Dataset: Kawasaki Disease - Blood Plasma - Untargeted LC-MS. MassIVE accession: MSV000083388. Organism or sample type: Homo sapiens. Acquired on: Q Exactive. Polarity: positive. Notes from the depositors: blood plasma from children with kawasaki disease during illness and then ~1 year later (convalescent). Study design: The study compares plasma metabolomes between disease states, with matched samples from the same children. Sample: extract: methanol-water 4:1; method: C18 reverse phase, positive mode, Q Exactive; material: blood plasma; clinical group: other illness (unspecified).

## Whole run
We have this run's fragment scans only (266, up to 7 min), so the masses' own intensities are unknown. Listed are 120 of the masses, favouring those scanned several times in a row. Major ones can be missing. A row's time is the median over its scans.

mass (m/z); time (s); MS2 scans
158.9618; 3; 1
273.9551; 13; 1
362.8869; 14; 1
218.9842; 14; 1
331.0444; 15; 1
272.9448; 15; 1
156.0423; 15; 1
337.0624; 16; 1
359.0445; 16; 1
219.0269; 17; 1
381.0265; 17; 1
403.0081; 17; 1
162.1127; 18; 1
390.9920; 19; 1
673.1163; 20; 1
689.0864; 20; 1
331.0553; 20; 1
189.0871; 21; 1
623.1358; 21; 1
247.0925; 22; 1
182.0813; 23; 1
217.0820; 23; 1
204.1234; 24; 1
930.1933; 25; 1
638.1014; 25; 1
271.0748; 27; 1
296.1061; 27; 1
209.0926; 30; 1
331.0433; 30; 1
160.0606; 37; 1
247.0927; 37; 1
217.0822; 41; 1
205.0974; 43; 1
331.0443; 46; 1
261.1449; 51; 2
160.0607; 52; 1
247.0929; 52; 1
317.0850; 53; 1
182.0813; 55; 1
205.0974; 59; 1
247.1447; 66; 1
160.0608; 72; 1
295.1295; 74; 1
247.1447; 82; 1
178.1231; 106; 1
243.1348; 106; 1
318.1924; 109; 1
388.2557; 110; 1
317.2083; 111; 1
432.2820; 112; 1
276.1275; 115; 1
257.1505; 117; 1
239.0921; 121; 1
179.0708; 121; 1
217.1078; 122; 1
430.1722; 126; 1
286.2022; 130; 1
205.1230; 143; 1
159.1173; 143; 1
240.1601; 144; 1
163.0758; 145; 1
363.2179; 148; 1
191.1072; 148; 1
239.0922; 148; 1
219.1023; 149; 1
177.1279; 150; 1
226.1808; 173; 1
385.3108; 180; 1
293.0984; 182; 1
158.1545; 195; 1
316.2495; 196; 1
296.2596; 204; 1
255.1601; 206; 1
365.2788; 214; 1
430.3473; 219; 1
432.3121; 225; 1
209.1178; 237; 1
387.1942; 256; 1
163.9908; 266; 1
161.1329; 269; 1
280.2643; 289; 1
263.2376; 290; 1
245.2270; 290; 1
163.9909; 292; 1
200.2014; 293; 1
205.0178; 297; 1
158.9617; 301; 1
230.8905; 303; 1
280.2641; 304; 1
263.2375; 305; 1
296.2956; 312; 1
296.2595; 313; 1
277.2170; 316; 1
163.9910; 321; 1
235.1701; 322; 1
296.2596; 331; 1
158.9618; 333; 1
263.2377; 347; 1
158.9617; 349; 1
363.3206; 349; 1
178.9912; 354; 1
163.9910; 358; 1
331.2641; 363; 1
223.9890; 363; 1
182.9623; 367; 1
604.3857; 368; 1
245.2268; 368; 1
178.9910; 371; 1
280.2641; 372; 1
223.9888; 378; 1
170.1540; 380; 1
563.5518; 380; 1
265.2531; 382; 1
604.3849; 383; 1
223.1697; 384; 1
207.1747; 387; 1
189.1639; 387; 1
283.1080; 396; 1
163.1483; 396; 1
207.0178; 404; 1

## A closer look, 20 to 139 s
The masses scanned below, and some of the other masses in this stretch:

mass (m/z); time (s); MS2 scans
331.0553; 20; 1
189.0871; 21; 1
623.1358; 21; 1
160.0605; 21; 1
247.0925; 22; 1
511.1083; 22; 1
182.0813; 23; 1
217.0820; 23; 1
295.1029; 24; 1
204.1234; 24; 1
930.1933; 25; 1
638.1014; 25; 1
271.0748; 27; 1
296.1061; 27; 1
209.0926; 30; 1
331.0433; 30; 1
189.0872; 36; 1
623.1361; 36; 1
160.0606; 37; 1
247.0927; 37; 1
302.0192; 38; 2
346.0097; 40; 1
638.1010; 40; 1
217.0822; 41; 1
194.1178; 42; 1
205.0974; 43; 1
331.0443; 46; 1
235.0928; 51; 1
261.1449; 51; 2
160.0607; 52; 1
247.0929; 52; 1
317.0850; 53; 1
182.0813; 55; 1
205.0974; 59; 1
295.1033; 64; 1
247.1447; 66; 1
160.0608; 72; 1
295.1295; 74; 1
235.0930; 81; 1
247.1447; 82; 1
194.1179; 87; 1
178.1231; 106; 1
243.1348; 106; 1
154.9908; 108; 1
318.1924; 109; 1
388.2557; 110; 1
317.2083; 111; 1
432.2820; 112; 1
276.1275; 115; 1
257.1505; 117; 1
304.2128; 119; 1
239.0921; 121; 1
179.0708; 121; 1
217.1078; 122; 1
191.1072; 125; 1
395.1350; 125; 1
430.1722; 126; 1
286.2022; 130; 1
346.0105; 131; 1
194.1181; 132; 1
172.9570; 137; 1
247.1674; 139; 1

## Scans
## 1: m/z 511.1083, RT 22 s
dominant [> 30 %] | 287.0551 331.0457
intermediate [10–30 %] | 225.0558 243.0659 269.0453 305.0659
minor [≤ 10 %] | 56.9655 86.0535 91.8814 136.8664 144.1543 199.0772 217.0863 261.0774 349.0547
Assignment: Losses from the precursor: C6H12O6 to 331.0457. Candidate ion formulas, none certain: C22H23O14+, score 0.68. If right, neutral C22H22O14, [M+H]+. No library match.

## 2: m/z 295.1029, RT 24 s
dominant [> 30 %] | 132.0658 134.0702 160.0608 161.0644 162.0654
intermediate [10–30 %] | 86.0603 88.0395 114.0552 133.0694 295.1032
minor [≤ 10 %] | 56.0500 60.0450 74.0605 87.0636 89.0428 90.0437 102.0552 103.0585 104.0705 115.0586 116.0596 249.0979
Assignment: Low-mass fragments fit 132.0658 C5H10NO3+, 114.0552 C5H8NO2+, 88.0395 C3H6NO2+, 86.0603 C4H8NO+, 74.0605 C3H8NO+. No confident formula. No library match.

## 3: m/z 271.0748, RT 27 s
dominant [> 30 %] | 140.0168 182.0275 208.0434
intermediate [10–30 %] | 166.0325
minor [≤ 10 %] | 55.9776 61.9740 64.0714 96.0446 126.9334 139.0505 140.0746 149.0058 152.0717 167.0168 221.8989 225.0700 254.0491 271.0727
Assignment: Peaks explained: 208.0434 C10H10NO2S+, 182.0275 C8H8NO2S+, 166.0325 C8H8NOS+, 140.0168 C6H6NOS+. [M+H]+ of C11H14N2O4S, probably 3-(Cystein-S-yl)paracetamol, CC(=O)Nc1ccc(O)c(SCC(N)C(=O)O)c1. Estimated probability 0.74.
Candidates for C11H14N2O4S [M+H]+, with the chance of each:
- 3-(Cystein-S-yl)paracetamol, CC(=O)Nc1ccc(O)c(SCC(N)C(=O)O)c1, p=0.74
- CC(=O)Nc1ccc(O)cc1SCC(N)C(=O)O, p=0.04
- something else, p=0.22

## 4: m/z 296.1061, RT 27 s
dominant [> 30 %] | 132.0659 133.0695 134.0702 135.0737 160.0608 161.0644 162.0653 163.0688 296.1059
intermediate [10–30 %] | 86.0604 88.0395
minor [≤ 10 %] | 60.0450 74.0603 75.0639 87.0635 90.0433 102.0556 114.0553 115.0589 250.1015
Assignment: Low-mass fragments fit 132.0659 C5H10NO3+, 114.0553 C5H8NO2+, 102.0556 C4H8NO2+, 88.0395 C3H6NO2+, 86.0604 C4H8NO+. No confident formula. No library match.

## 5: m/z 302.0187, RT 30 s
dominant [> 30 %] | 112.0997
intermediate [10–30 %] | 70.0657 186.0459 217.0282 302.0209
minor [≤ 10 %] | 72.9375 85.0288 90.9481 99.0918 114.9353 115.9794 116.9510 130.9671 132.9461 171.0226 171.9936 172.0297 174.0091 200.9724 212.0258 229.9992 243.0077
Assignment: Low-mass fragments fit 99.0918 C5H11N2+, 85.0288 C4H5O2+, 70.0657 C4H8N+. Commonly read as 70.0657 (proline immonium), though other structures fit. No confident formula. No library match.

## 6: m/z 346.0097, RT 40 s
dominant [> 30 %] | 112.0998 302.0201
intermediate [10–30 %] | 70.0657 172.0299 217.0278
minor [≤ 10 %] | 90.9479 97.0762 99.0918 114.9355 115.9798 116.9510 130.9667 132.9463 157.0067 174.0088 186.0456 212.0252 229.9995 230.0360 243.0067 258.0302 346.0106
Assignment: Losses from the precursor: CO2 to 302.0201. Low-mass fragments fit 99.0918 C5H11N2+, 70.0657 C4H8N+. Commonly read as 70.0657 (proline immonium), though other structures fit. No confident formula. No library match.

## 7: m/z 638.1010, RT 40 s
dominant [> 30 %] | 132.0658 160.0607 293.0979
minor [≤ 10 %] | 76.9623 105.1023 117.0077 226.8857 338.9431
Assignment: Low-mass fragments fit 132.0658 C5H10NO3+, 105.1023 C4H13N2O+. No confident formula. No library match.

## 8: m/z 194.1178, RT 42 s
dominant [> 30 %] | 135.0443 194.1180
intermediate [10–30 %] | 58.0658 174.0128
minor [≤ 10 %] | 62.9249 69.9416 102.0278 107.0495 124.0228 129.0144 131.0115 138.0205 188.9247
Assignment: Losses from the precursor: C3H9N to 135.0443. C11H16NO2+; most likely C11H16NO2 as [M]+. No structure assigned. Estimated probability 0.78.
Candidates for C11H16NO2 [M]+, with the chance of each:
- (4-carboxyphenyl)methyl-trimethylazanium, C[N+](C)(C)Cc1ccc(C(=O)O)cc1, p=0.48
- (3-carboxyphenyl)methyl-trimethylazanium, C[N+](C)(C)Cc1cccc(C(=O)O)c1, p=0.03
- something else, p=0.49

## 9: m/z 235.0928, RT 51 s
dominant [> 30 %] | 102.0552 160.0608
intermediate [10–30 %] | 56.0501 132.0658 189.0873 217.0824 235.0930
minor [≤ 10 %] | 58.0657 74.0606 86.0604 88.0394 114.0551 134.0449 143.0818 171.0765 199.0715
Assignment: Losses from the precursor: H2O to 217.0824, CH2O2 to 189.0873, C2H5NO2 to 160.0608. Assigned ions: 160.0608 C6H10NO4+, 132.0658 C5H10NO3+, 102.0552 C4H8NO2+. [M+H]+ of C8H14N2O6, probably Ethylenediaminetriacetic acid, O=C(O)CNCCN(CC(=O)O)CC(=O)O. Estimated probability 0.71.
Candidates for C8H14N2O6 [M+H]+, with the chance of each:
- Ethylenediaminetriacetic acid, O=C(O)CNCCN(CC(=O)O)CC(=O)O, p=0.71
- something else, p=0.29

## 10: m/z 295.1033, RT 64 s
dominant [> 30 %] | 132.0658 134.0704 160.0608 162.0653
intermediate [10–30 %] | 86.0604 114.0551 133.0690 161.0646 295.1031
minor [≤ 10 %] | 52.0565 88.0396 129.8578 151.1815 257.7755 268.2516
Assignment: Low-mass fragments fit 132.0658 C5H10NO3+, 114.0551 C5H8NO2+, 88.0396 C3H6NO2+, 86.0604 C4H8NO+. No confident formula. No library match.

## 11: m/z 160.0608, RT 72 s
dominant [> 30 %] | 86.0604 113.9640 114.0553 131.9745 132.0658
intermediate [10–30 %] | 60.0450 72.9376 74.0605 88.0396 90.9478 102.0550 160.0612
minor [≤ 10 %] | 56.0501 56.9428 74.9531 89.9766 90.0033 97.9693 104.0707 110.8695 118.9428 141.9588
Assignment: Losses from the precursor: CO to 132.0658, CH2O2 to 114.0553, C2H2O3 to 86.0604, C3H2O3 to 74.0605. Fragment formulas: 132.0658 C5H10NO3+, 114.0553 C5H8NO2+, 88.0396 C3H6NO2+, 86.0604 C4H8NO+. Ion formula probably C6H10NO4+. Estimated probability 0.75.

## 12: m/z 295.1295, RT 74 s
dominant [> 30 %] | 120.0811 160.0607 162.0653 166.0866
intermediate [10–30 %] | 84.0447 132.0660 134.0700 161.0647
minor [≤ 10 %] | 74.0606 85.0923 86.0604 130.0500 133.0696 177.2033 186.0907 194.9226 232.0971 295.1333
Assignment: Losses from the precursor: C5H7NO3 to 166.0866. [M+H]+ of C14H18N2O5; a weak lead is Glutamylphenylalanine, NC(CCC(=O)NC(Cc1ccccc1)C(=O)O)C(=O)O or something close to it. Estimated probability 0.58.
Candidates for C14H18N2O5 [M+H]+, with the chance of each:
- Glutamylphenylalanine, NC(CCC(=O)NC(Cc1ccccc1)C(=O)O)C(=O)O, p=0.45
- something else, p=0.55

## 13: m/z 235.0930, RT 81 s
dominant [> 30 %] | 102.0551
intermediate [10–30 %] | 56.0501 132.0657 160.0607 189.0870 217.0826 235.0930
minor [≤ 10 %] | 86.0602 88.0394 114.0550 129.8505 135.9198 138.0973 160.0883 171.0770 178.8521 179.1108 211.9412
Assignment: Losses from the precursor: H2O to 217.0826, CH2O2 to 189.0870, C2H5NO2 to 160.0607. Fragments: 217.0826 C8H13N2O5+, 189.0870 C7H13N2O4+, 160.0607 C6H10NO4+, 132.0657 C5H10NO3+, 102.0551 C4H8NO2+, 56.0501 C3H6N+. [M+H]+ of C8H14N2O6, probably Ethylenediaminetriacetic acid, O=C(O)CNCCN(CC(=O)O)CC(=O)O. Estimated probability 0.71. Likely class: Carboxylic acids and derivatives.
Candidates for C8H14N2O6 [M+H]+, with the chance of each:
- Ethylenediaminetriacetic acid, O=C(O)CNCCN(CC(=O)O)CC(=O)O, p=0.71
- something else, p=0.29

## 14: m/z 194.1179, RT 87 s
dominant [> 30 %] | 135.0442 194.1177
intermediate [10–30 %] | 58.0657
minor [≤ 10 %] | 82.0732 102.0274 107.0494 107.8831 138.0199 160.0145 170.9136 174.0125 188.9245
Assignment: Losses from the precursor: C3H9N to 135.0442. C11H16NO2+; most likely C11H16NO2 as [M]+. No structure assigned. Estimated probability 0.78.
Candidates for C11H16NO2 [M]+, with the chance of each:
- (4-carboxyphenyl)methyl-trimethylazanium, C[N+](C)(C)Cc1ccc(C(=O)O)cc1, p=0.48
- (3-carboxyphenyl)methyl-trimethylazanium, C[N+](C)(C)Cc1cccc(C(=O)O)c1, p=0.03
- something else, p=0.49

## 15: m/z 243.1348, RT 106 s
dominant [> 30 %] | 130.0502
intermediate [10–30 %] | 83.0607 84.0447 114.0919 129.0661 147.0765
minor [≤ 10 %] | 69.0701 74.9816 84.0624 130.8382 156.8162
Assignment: Losses from the precursor: C5H7NO3 to 114.0919. C11H19N2O4+; most likely C11H18N2O4 as [M+H]+. No structure assigned. Estimated probability 0.73. Likely class: Carboxylic acids and derivatives.

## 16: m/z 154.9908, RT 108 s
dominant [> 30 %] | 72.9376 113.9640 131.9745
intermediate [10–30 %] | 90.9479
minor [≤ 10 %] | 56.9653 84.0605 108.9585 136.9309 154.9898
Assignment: Likely inorganic or metal-containing ion. Estimated probability 0.80.

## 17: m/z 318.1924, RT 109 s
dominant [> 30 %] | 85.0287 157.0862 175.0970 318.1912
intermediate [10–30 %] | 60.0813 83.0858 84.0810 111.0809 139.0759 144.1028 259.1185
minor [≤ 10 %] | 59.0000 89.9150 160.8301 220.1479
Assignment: Losses from the precursor: C3H9N to 259.1185. A weak lead: CAR 8:1;O2, C15H27NO6, [M+H]+. Estimated probability 0.68.

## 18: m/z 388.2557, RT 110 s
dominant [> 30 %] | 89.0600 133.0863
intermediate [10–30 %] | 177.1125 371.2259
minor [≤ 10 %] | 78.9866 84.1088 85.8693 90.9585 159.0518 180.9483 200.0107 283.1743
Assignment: [M+NH4]+ of C16H34O9, probably Octaethylene glycol, OCCOCCOCCOCCOCCOCCOCCOCCO. Estimated probability 0.88.
Candidates for C16H34O9 [M+NH4]+, with the chance of each:
- Octaethylene glycol, OCCOCCOCCOCCOCCOCCOCCOCCO, p=0.88
- something else, p=0.12

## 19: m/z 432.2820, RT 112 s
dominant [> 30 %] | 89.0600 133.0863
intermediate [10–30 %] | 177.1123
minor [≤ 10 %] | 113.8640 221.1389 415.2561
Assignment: [M+NH4]+ of C18H38O10, probably Nonaethylene glycol, OCCOCCOCCOCCOCCOCCOCCOCCOCCO. Estimated probability 0.88.
Candidates for C18H38O10 [M+NH4]+, with the chance of each:
- Nonaethylene glycol, OCCOCCOCCOCCOCCOCCOCCOCCOCCO, p=0.88
- something else, p=0.12

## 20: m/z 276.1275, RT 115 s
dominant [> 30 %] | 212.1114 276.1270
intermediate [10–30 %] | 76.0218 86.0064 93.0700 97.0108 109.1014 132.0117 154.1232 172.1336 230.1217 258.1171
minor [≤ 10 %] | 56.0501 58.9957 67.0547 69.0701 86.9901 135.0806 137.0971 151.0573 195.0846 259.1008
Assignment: Losses from the precursor: NH3 to 259.1008, H2O to 258.1171, CH2O2 to 230.1217, CH2O2 + H2O to 212.1114. [M+H]+ of C12H21NO4S; best candidate, uncertain: 2-(7-carboxyheptyl)-1,3-thiazolidine-4-carboxylic acid, O=C(O)CCCCCCCC1NC(C(=O)O)CS1. Estimated probability 0.66.
Candidates for C12H21NO4S [M+H]+, with the chance of each:
- 2-(7-carboxyheptyl)-1,3-thiazolidine-4-carboxylic acid, O=C(O)CCCCCCCC1NC(C(=O)O)CS1, p=0.66
- something else, p=0.34

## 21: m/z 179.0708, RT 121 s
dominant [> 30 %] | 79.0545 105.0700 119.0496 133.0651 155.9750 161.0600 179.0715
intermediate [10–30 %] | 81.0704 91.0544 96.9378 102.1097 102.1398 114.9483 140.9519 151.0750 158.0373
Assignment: Losses from the precursor: H2O to 161.0600, CH2O2 to 133.0651, C2H4O2 to 119.0496, C2H2O3 to 105.0700. Ion formula C10H11O3+; adduct and structure open. May be an in-source fragment. Estimated probability 1.00.

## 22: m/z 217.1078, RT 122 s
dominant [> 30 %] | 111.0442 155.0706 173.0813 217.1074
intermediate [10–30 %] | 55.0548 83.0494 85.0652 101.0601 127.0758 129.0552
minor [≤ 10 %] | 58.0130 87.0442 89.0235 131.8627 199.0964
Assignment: Losses from the precursor: C5H8O4 to 85.0652, C6H10O5 to 55.0548. [M+H]+ of C10H16O5; best candidate, uncertain: Lactone G (AA-DEG), O=C1CCCCC(=O)OCCOCCO1. Estimated probability 0.61.
Candidates for C10H16O5 [M+H]+, with the chance of each:
- Lactone G (AA-DEG), O=C1CCCCC(=O)OCCOCCO1, p=0.61
- something else, p=0.39

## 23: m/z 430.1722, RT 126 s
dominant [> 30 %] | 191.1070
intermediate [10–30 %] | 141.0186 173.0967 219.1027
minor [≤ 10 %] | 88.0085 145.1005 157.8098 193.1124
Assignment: Fragments: 219.1027 C13H15O3+, 191.1070 C12H15O2+, 141.0186 C6H5O4+. [M+NH4]+ of C19H24O10; a weak lead is CC(Cc1ccc(C(C)C(=O)OC2OC(C(=O)O)C(O)C(O)C2O)cc1)C(=O)O or something close to it. Estimated probability 0.50.
Candidates for C19H24O10 [M+NH4]+, with the chance of each:
- CC(Cc1ccc(C(C)C(=O)OC2OC(C(=O)O)C(O)C(O)C2O)cc1)C(=O)O, p=0.17
- something else, p=0.83

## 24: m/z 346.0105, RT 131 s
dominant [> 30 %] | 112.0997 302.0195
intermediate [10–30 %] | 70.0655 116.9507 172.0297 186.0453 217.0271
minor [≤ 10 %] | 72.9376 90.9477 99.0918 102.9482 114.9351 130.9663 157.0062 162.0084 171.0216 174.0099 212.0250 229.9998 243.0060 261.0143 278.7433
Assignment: Losses from the precursor: CO2 to 302.0195. Low-mass fragments fit 99.0918 C5H11N2+, 70.0655 C4H8N+. Commonly read as 70.0655 (proline immonium), though other structures fit. No confident formula. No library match.

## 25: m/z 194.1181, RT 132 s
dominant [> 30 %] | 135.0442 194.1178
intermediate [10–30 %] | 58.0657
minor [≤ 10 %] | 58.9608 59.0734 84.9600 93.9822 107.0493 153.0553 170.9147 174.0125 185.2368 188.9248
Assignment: Losses from the precursor: C3H9N to 135.0442. [M]+ of C11H16NO2; best candidate, uncertain: (4-carboxyphenyl)methyl-trimethylazanium, C[N+](C)(C)Cc1ccc(C(=O)O)cc1. Estimated probability 0.57.
Candidates for C11H16NO2 [M]+, with the chance of each:
- (4-carboxyphenyl)methyl-trimethylazanium, C[N+](C)(C)Cc1ccc(C(=O)O)cc1, p=0.57
- (3-carboxyphenyl)methyl-trimethylazanium, C[N+](C)(C)Cc1cccc(C(=O)O)c1, p=0.06
- something else, p=0.37

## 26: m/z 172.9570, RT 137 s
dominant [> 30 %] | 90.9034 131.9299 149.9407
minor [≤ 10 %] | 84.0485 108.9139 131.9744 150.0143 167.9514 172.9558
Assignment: Likely inorganic or metal-containing ion. Estimated probability 0.80.

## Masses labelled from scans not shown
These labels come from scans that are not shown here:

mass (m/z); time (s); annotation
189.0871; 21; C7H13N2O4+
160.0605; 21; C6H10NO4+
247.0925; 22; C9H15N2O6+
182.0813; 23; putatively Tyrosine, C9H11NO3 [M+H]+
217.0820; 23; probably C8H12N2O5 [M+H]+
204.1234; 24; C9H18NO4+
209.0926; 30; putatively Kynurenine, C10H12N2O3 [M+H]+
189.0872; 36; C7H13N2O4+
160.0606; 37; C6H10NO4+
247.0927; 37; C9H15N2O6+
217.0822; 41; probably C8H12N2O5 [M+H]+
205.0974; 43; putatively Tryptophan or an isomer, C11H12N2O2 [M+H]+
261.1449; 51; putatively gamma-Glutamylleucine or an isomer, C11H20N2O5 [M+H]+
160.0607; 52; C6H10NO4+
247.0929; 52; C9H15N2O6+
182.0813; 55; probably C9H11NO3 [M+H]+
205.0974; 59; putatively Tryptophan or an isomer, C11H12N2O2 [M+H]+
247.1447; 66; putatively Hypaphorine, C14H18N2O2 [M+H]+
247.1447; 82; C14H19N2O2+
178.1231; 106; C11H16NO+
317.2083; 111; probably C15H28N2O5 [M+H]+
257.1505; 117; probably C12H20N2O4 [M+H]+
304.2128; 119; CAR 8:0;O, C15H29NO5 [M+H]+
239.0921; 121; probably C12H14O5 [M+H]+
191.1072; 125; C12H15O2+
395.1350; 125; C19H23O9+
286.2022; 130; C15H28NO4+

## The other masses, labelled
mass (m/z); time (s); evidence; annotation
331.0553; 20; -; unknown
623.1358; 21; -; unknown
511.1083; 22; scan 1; unknown
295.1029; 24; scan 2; unknown
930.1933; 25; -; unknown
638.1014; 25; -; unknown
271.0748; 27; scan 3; likely 3-(Cystein-S-yl)paracetamol, C11H14N2O4S [M+H]+
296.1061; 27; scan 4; unknown
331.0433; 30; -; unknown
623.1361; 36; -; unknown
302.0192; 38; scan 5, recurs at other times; unknown (perhaps background, or a peak's tail)
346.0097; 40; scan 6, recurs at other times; unknown (perhaps background, or a peak's tail)
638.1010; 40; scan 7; unknown
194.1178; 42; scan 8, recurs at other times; probably C11H16NO2 [M]+ (perhaps background, or a peak's tail)
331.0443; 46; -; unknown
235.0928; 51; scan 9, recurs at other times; likely Ethylenediaminetriacetic acid, C8H14N2O6 [M+H]+ (perhaps background, or a peak's tail)
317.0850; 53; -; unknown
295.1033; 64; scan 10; unknown
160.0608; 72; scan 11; tentatively C6H10NO4+
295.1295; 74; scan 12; tentatively Glutamylphenylalanine or an isomer, C14H18N2O5 [M+H]+
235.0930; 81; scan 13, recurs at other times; likely Ethylenediaminetriacetic acid, C8H14N2O6 [M+H]+ (perhaps background, or a peak's tail)
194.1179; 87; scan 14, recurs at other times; probably C11H16NO2 [M]+ (perhaps background, or a peak's tail)
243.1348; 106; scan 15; probably C11H18N2O4 [M+H]+
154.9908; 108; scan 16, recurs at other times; probably an inorganic or metal-containing ion (perhaps background, or a peak's tail)
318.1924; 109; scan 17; tentatively CAR 8:1;O2, C15H27NO6 [M+H]+
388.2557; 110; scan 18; likely Octaethylene glycol, C16H34O9 [M+NH4]+, usually a lab contaminant
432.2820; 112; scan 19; likely Nonaethylene glycol, C18H38O10 [M+NH4]+, usually a lab contaminant
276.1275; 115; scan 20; tentatively 2-(7-carboxyheptyl)-1,3-thiazolidine-4-carboxylic acid, C12H21NO4S [M+H]+
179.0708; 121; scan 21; C10H11O3+
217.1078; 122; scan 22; tentatively Lactone G (AA-DEG), C10H16O5 [M+H]+, usually a lab contaminant
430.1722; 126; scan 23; tentatively CC(Cc1ccc(C(C)C(=O)OC2OC(C(=O)O)C(O)C(O)C2O)cc1)C(=O)O or an isomer, C19H24O10 [M+NH4]+
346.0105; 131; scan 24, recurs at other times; unknown (perhaps background, or a peak's tail)
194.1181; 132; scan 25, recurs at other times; tentatively (4-carboxyphenyl)methyl-trimethylazanium, C11H16NO2 [M]+, usually a lab contaminant (perhaps background, or a peak's tail)
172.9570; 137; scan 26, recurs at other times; probably an inorganic or metal-containing ion (perhaps background, or a peak's tail)
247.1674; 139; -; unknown